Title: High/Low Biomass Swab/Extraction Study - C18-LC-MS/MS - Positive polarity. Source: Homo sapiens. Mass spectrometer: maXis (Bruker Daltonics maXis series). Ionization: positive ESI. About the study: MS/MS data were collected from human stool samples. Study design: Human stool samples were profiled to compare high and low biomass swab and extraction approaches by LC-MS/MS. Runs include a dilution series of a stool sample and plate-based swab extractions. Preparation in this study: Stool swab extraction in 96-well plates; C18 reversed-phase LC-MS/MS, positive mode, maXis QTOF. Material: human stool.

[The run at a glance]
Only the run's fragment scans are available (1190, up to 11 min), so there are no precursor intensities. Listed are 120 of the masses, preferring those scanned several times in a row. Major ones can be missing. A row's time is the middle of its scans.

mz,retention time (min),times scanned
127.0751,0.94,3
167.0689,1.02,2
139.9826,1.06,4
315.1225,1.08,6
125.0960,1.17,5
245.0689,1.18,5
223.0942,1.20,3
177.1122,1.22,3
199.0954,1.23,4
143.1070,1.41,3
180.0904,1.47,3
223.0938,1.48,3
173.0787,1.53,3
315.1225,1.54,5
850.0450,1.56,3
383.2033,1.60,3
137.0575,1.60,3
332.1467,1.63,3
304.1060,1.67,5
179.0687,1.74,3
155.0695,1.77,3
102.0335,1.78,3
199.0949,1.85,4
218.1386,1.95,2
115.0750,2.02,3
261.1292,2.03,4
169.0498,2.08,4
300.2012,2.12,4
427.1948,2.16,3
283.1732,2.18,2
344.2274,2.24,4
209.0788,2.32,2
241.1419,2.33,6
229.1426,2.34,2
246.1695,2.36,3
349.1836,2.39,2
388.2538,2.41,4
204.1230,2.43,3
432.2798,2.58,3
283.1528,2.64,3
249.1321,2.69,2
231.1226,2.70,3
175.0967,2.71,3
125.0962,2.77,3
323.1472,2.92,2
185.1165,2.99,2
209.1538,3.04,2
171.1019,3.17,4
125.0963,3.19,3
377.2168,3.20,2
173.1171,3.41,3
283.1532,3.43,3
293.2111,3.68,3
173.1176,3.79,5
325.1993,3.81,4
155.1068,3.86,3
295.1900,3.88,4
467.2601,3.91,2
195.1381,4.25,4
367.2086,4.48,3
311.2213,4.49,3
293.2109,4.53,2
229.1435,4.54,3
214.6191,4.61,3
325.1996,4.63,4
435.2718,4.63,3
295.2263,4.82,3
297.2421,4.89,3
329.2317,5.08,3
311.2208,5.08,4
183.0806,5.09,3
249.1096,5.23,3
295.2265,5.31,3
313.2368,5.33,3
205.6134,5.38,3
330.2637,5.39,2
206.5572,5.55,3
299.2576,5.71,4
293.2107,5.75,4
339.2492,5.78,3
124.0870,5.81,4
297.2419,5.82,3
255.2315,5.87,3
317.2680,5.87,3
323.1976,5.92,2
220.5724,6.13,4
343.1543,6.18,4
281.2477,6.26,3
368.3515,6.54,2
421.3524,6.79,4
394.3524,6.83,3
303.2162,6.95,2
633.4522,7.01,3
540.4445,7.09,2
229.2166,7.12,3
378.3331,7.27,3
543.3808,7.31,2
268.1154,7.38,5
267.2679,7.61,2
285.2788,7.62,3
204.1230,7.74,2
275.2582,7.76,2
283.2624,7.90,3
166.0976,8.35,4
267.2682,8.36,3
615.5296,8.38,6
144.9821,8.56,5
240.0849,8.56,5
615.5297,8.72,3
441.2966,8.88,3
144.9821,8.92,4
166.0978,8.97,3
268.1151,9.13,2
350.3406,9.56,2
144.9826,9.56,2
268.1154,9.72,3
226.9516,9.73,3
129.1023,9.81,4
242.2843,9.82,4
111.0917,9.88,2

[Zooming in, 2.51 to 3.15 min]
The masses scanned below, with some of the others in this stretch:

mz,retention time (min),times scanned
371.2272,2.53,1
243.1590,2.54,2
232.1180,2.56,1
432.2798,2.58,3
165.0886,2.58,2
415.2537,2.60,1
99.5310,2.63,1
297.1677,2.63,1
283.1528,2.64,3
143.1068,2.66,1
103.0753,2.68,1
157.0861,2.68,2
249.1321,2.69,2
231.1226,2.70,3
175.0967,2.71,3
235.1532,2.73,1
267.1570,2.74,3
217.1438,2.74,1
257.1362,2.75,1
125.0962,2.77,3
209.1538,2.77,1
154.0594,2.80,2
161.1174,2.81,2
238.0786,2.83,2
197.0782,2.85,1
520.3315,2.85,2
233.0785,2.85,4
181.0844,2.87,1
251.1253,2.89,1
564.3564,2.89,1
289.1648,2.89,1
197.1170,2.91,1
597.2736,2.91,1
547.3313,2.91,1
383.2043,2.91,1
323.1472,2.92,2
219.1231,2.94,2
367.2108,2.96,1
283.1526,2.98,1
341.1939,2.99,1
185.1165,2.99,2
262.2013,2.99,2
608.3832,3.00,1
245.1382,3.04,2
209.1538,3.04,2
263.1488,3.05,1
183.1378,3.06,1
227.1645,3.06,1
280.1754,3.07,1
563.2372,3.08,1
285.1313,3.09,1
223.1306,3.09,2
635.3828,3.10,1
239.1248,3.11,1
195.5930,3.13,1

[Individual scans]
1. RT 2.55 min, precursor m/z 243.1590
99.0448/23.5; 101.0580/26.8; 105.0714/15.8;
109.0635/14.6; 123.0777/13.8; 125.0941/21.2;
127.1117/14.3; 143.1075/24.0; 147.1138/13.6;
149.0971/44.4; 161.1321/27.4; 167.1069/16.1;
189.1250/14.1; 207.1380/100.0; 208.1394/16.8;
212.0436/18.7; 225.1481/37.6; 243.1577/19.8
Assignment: Ion formula C13H23O4+; adduct and structure open.

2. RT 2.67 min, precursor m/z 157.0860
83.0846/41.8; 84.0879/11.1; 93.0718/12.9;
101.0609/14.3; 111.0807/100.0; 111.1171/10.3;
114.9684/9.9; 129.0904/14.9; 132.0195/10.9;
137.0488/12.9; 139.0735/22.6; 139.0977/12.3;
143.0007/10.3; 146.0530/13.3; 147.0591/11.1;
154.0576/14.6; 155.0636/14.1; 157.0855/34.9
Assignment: Ion formula C8H13O3+; adduct and structure open.

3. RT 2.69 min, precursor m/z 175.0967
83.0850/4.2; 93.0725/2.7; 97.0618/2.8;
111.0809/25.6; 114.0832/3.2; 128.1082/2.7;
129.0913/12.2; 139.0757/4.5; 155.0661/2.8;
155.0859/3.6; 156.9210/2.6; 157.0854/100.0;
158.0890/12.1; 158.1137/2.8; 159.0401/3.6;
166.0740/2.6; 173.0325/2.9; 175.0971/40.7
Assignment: Losses from the precursor: H2O to 157.0854, CH2O2 to 129.0913, CH2O2 + H2O to 111.0809. Ion C8H15O4+, likely [M+H]+ of C8H14O4; structure open. This scan alone may not settle the call.
Candidates for C8H14O4 [M+H]+, with the chance of each: Suberic acid, O=C(O)CCCCCCC(=O)O, p=0.17; other, p=0.83

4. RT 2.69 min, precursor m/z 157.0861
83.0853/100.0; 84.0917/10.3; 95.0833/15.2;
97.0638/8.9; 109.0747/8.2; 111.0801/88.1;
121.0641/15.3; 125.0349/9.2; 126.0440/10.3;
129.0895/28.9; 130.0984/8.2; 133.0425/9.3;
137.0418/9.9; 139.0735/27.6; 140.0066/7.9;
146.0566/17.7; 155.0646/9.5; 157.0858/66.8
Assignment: Appears at about the same time as scan 3, and together they fit one molecule, C8H14O4, as [M+H]+ there and [M+H-H2O]+ here. So this ion is probably C8H13O3+.
Candidates, with the chance of each: Suberic acid, O=C(O)CCCCCCC(=O)O as [M+H-H2O]+, p=0.12; 3,3,5-trimethyloxane-2,6-dione, CC1CC(C)(C)C(=O)OC1=O as [M+H]+, p=0.06; 3,3,5,5-tetramethyloxolane-2,4-dione, CC1(C)OC(=O)C(C)(C)C1=O as [M+H]+, p=0.04; other, p=0.78

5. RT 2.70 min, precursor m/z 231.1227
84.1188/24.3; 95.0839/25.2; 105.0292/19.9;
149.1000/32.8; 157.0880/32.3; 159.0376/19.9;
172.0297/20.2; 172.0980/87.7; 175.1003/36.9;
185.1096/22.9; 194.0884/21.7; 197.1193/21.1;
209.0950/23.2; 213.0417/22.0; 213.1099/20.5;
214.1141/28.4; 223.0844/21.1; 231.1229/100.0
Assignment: Best ion formula, uncertain: C11H19O5+. This scan alone may not settle the call. Much of the strong signal is not assigned to this ion.

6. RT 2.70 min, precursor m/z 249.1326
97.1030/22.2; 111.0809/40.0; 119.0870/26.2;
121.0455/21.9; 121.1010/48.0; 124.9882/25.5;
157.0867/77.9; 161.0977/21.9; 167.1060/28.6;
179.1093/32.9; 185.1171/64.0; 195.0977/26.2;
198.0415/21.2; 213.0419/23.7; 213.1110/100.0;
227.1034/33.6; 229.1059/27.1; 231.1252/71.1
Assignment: Losses from the precursor: 2 H2O to 213.1110, CH2O2 + H2O to 185.1171. Best ion formula, uncertain: C11H21O6+. This scan alone may not settle the call.

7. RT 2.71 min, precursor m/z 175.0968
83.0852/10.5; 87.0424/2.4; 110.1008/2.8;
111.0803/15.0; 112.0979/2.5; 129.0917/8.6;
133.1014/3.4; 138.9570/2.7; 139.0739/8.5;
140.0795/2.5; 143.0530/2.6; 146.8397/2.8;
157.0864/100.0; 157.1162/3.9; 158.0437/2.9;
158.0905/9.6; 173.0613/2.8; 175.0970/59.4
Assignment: Losses from the precursor: H2O to 157.0864, CH2O2 + H2O to 111.0803. Likely Suberic acid, O=C(O)CCCCCCC(=O)O (C8H14O4, [M+H]+). Likely class: Fatty Acyls. This scan alone may not settle the call.
Candidates for C8H14O4 [M+H]+, with the chance of each: Suberic acid, O=C(O)CCCCCCC(=O)O, p=0.73; other, p=0.27

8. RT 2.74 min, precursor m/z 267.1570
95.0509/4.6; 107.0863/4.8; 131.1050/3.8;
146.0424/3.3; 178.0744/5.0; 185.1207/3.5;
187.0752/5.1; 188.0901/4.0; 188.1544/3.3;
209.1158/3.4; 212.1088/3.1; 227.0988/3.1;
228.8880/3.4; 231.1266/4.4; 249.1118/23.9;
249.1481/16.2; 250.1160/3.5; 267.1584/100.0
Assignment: No confident formula. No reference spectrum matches.

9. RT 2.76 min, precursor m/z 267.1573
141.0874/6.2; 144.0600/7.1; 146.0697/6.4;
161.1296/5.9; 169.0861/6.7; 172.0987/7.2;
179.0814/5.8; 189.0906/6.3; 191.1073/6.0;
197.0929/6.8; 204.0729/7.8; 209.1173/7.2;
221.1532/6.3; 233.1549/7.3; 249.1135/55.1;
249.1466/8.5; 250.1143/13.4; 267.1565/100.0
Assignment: Losses from the precursor: H2O to 249.1466, CH2O2 to 221.1532. Best ion formula, uncertain: C15H23O4+. This spectrum alone may not be enough to confirm it.

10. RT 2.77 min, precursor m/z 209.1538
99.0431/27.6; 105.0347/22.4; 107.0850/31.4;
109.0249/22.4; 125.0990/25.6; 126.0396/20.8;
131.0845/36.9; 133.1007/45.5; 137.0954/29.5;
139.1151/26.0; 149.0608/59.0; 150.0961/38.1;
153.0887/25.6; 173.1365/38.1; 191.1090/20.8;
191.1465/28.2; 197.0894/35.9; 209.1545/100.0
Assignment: Best ion formula, uncertain: C13H21O2+.

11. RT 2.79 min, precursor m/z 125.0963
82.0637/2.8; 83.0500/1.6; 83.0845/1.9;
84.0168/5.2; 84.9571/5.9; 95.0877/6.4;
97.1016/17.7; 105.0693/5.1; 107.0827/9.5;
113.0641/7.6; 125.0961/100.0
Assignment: Losses from the precursor: CO to 97.1016, C2H2O to 83.0845. Ion C8H13O+, likely [M+H]+ of C8H12O; structure open.

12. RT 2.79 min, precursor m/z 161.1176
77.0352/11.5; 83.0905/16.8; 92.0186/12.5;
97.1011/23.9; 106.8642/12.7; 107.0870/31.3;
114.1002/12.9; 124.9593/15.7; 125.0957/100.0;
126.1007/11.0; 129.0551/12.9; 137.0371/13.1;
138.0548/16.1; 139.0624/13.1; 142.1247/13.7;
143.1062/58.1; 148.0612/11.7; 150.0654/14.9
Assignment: Losses from the precursor: H2O to 143.1062, 2 H2O to 125.0957, CH2O2 + H2O to 97.1011. Peaks explained: 143.1062 C8H15O2+, 125.0957 C8H13O+. Ion C8H17O3+, likely [M+H]+ of C8H16O3; structure open. Much of the strong signal is not assigned to this ion.

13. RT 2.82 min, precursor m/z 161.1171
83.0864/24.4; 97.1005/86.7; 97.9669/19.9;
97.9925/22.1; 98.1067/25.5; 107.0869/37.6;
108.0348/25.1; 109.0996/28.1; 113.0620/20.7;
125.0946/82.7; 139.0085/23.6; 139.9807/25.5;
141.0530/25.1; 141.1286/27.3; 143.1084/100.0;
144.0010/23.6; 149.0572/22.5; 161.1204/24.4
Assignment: Losses from the precursor: CH2O2 + H2O to 97.1005. Peaks explained: 107.0869 C8H11+, 97.1005 C7H13+, 83.0864 C6H11+. Ion C8H17O3+, likely [M+H]+ of C8H16O3; structure open.

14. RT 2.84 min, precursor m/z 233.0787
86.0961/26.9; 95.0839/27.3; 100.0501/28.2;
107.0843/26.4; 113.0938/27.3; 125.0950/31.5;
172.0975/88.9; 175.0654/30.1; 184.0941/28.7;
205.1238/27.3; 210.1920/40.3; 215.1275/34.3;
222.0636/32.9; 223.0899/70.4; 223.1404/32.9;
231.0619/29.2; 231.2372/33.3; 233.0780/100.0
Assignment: Fragments with one fitting formula: 86.0961 C5H12N+. Often a marker: 86.0961 (leucine or isoleucine immonium); isomers are possible. No confident formula. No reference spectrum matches.

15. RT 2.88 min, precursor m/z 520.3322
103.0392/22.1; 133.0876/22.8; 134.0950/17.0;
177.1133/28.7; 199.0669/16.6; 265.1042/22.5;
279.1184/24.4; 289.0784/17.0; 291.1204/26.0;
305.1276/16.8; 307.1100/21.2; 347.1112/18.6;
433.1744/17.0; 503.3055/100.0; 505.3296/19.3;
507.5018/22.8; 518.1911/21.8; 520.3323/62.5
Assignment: Losses from the precursor: NH3 to 503.3055. Best ion formula, uncertain: C22H50NO12+. This scan alone may not settle the call.

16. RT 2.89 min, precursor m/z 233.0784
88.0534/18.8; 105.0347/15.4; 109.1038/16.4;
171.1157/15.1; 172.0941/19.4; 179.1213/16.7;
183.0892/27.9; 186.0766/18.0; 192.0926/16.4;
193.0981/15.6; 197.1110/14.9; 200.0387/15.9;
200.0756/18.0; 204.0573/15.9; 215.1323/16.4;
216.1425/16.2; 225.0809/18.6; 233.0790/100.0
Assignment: Best ion formula, uncertain: C11H14NaO4+. This ion alone may not settle the call. Much of the strong signal is not assigned to this ion.

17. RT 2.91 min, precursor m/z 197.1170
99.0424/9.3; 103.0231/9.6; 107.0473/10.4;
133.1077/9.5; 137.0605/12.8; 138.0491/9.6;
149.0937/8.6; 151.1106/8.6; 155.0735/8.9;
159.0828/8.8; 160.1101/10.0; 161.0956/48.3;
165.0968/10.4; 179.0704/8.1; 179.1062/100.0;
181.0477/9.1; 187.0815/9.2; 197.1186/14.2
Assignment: Assigned ions: 179.1062 C11H15O2+, 161.0956 C11H13O+, 151.1106 C10H15O+, 137.0605 C8H9O2+. Ion formula C11H17O3+; adduct and structure open.
Candidates for C11H16O3 [M+H]+, with the chance of each: Loliolide, CC1(C)CC(O)CC2(C)OC(=O)C=C12, p=0.09; Angupyrone C, Cc1ccc(CCCC(C)O)oc1=O, p=0.07; other, p=0.84

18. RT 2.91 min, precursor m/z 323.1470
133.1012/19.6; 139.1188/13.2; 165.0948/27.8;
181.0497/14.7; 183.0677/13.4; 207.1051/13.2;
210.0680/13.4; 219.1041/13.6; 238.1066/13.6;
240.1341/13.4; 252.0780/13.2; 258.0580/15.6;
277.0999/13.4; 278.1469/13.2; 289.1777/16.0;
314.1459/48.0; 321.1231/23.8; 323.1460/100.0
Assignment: Fragments with one fitting formula: 133.1012 C10H13+. No confident formula. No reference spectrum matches.

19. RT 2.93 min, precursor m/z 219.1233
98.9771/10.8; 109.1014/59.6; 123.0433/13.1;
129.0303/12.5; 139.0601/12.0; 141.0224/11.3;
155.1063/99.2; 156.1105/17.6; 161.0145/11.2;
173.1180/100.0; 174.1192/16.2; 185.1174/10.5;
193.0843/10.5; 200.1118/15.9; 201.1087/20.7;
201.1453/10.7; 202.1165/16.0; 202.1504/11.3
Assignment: Losses from the precursor: CH2O2 to 173.1180, CH2O2 + H2O to 155.1063. Best ion formula, uncertain: C10H19O5+.

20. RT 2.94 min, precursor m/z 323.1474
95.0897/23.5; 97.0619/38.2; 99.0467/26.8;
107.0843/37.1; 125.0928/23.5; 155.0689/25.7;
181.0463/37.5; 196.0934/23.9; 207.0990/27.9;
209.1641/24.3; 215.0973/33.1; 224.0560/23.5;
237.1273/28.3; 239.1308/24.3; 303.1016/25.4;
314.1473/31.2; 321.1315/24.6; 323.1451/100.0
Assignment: Best ion formula, uncertain: C15H24NaO6+. This spectrum alone may not be enough to confirm it.

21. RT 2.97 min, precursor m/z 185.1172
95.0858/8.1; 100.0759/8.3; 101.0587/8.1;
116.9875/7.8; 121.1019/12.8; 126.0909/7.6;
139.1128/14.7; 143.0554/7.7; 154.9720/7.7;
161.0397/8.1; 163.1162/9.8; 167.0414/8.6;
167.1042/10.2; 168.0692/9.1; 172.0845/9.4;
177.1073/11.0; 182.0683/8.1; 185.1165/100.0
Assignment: Losses from the precursor: CH2O2 to 139.1128, CH2O2 + H2O to 121.1019. Ion formula C10H17O3+; adduct and structure open.

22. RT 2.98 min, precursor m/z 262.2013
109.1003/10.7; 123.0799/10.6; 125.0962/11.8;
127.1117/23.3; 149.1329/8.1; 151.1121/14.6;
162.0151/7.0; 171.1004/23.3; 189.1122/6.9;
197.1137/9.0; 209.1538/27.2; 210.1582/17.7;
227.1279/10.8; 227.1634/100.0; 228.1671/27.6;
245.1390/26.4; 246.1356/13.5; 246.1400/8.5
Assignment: Losses from the precursor: H2O + NH3 to 227.1634. Best ion formula, uncertain: C13H28NO4+. This scan alone may not settle the call.

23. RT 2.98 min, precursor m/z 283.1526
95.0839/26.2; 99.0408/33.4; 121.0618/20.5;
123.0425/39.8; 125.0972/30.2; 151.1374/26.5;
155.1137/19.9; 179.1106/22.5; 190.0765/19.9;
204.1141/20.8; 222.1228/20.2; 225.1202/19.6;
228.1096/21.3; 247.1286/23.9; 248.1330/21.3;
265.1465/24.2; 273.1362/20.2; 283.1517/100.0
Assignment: Best ion formula, uncertain: C15H23O5+. This scan alone may not settle the call. Much of the strong signal is not assigned to this ion.

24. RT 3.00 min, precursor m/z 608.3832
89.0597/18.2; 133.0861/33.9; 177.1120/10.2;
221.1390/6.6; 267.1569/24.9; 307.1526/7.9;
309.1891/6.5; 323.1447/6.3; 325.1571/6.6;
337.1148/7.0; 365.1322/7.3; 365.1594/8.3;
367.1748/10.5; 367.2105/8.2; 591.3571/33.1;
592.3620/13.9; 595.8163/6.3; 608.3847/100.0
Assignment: Losses from the precursor: NH3 to 591.3571. [M+NH4]+ of C26H54O14; a weak lead is HO-PEG13-OH, OCCOCCOCCOCCOCCOCCOCCOCCOCCOCCOCCOCCOCCO or something close to it.
Candidates for C26H54O14 [M+NH4]+, with the chance of each: HO-PEG13-OH, OCCOCCOCCOCCOCCOCCOCCOCCOCCOCCOCCOCCOCCO, p=0.43; other, p=0.57

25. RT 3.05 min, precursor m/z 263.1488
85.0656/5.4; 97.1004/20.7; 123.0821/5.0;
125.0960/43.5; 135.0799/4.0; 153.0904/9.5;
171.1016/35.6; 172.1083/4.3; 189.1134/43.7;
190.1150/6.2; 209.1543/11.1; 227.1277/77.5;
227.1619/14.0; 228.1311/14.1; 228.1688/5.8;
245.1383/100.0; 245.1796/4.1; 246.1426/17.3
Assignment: Ion C12H23O6+, likely [M+H]+ of C12H22O6; structure open.

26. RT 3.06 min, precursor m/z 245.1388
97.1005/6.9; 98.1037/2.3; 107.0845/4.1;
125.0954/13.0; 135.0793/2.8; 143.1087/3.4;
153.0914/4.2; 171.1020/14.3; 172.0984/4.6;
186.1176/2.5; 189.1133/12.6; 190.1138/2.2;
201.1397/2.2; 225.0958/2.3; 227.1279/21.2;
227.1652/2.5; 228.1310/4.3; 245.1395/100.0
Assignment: Comes out with scan 25, and together they fit one molecule, C12H22O6, as [M+H]+ there and [M+H-H2O]+ here. The ion is then C12H21O5+.

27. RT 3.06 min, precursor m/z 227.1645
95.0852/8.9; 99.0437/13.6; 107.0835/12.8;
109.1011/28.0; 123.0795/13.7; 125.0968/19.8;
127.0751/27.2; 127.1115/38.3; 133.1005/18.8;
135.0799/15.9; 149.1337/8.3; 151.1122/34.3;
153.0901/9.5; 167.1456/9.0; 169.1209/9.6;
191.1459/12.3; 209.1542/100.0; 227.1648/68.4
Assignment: Ion formula C13H23O3+; adduct and structure open.

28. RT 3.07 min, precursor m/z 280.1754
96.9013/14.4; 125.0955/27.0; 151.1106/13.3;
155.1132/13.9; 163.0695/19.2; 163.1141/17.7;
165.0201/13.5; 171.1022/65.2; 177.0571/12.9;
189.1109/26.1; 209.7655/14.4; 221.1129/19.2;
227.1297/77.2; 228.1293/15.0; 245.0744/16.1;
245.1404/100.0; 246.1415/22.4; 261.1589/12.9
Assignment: Comes out with scan 25, and the two masses fit one molecule, C12H22O6, as [M+H]+ there and [M+NH4]+ here. Losses from the precursor: C3H9NO2 to 189.1109. Peaks explained: 245.1404 C12H21O5+, 227.1297 C12H19O4+. Tentatively the lipid MG 9:1;O2 (C12H22O6, [M+NH4]+).

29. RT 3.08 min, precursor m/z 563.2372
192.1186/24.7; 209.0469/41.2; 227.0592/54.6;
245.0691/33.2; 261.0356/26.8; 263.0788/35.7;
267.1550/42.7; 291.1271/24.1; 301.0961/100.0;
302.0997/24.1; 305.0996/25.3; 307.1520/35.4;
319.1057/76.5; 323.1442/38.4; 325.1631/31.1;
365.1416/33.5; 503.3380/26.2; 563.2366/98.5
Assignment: Ion C32H33F2N2O5+; neutral C32H32F2N2O5, RDBE 17; structure open.

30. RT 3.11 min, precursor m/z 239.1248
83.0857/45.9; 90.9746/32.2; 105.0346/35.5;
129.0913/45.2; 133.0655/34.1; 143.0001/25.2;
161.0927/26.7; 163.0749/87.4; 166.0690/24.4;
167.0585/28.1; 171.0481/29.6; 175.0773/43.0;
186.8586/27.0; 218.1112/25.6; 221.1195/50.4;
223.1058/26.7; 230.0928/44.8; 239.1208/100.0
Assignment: Fragments with one fitting formula: 83.0857 C6H11+. No confident formula. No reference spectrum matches.

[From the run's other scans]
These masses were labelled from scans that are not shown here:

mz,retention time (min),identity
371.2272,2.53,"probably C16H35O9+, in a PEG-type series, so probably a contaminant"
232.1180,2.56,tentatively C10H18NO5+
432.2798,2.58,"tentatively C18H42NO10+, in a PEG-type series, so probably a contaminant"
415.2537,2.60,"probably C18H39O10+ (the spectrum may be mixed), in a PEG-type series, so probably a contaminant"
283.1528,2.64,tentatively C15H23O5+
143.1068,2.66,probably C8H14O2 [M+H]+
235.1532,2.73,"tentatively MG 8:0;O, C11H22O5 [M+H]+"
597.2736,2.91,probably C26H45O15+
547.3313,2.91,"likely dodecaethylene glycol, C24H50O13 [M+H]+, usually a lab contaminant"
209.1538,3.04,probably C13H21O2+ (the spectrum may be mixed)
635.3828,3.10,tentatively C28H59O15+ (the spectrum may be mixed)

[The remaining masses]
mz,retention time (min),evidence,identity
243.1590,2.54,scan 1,C13H23O4+
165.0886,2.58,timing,probably [M+Na]+ of the molecule that gives 143.1068 (C8H14O2)
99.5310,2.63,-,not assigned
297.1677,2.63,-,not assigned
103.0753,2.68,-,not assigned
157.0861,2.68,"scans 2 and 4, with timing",probably [M+H-H2O]+ of the molecule that gives 175.0967 (likely Suberic acid)
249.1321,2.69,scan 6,tentatively C11H21O6+
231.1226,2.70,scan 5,tentatively C11H19O5+ (the spectrum may be mixed)
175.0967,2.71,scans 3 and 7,"likely Suberic acid, C8H14O4 [M+H]+"
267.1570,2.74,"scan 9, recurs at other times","tentatively C15H23O4+ (perhaps background, or a peak's tail)"
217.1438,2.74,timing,probably [M+H-H2O]+ of the molecule that gives 235.1532 (tentatively MG 8:0;O)
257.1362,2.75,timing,probably [M+Na]+ of the molecule that gives 235.1532 (tentatively MG 8:0;O)
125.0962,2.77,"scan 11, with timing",probably [M+H-2H2O]+ of the molecule that gives 161.1174 (C8H16O3)
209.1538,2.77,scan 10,tentatively C13H21O2+
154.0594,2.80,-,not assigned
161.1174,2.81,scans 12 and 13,probably C8H16O3 [M+H]+ (the spectrum may be mixed)
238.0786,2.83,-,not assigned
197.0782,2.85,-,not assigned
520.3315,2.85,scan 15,tentatively C22H50NO12+
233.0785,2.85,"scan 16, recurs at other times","tentatively C11H14NaO4+ (the spectrum may be mixed) (perhaps background, or a peak's tail)"
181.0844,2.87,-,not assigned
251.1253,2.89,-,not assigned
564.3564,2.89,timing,"probably [M+NH4]+ of the molecule that gives 547.3313 (likely dodecaethylene glycol), usually a lab contaminant"
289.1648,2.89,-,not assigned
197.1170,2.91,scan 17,C11H17O3+
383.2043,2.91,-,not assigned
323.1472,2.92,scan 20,tentatively C15H24NaO6+
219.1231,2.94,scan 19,tentatively C10H19O5+
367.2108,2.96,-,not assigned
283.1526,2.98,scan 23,tentatively C15H23O5+ (the spectrum may be mixed)
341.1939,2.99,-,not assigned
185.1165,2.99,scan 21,probably C10H17O3+
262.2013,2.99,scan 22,tentatively C13H28NO4+
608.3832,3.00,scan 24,"tentatively HO-PEG13-OH or an isomer, C26H54O14 [M+NH4]+, usually a lab contaminant"
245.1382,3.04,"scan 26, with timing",probably [M+H-H2O]+ of the molecule that gives 280.1754 (tentatively MG 9:1;O2)
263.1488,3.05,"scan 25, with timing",probably [M+H]+ of the molecule that gives 280.1754 (tentatively MG 9:1;O2)
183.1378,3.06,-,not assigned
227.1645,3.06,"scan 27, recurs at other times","C13H23O3+ (perhaps background, or a peak's tail)"
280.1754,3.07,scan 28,"tentatively MG 9:1;O2, C12H22O6 [M+NH4]+"
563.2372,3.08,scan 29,C32H33F2N2O5+
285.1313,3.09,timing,probably [M+Na]+ of the molecule that gives 280.1754 (tentatively MG 9:1;O2)
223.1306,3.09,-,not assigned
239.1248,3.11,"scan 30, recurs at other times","not assigned (perhaps background, or a peak's tail)"
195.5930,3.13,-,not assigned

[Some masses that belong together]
- At 2.66 min, 2 masses probably come from one molecule, C8H14O2: 143.1068 [M+H]+ and 165.0886 [M+Na]+.
- At 2.71 min, 2 masses probably come from one molecule, likely Suberic acid (C8H14O4): 175.0967 [M+H]+ and 157.0861 [M+H-H2O]+.
- At 2.73 min, 3 masses probably come from one molecule, tentatively MG 8:0;O (C11H22O5): 235.1532 [M+H]+, 257.1362 [M+Na]+ and 217.1438 [M+H-H2O]+.
- At 2.81 min, 2 masses probably come from one molecule, C8H16O3: 161.1174 [M+H]+ and 125.0962 [M+H-2H2O]+.
- At 2.91 min, 2 masses probably come from one molecule, likely dodecaethylene glycol (C24H50O13), usually a lab contaminant: 547.3313 [M+H]+ and 564.3564 [M+NH4]+.
- At 3.07 min, 4 masses probably come from one molecule, tentatively MG 9:1;O2 (C12H22O6): 280.1754 [M+NH4]+, 263.1488 [M+H]+, 285.1313 [M+Na]+ and 245.1382 [M+H-H2O]+.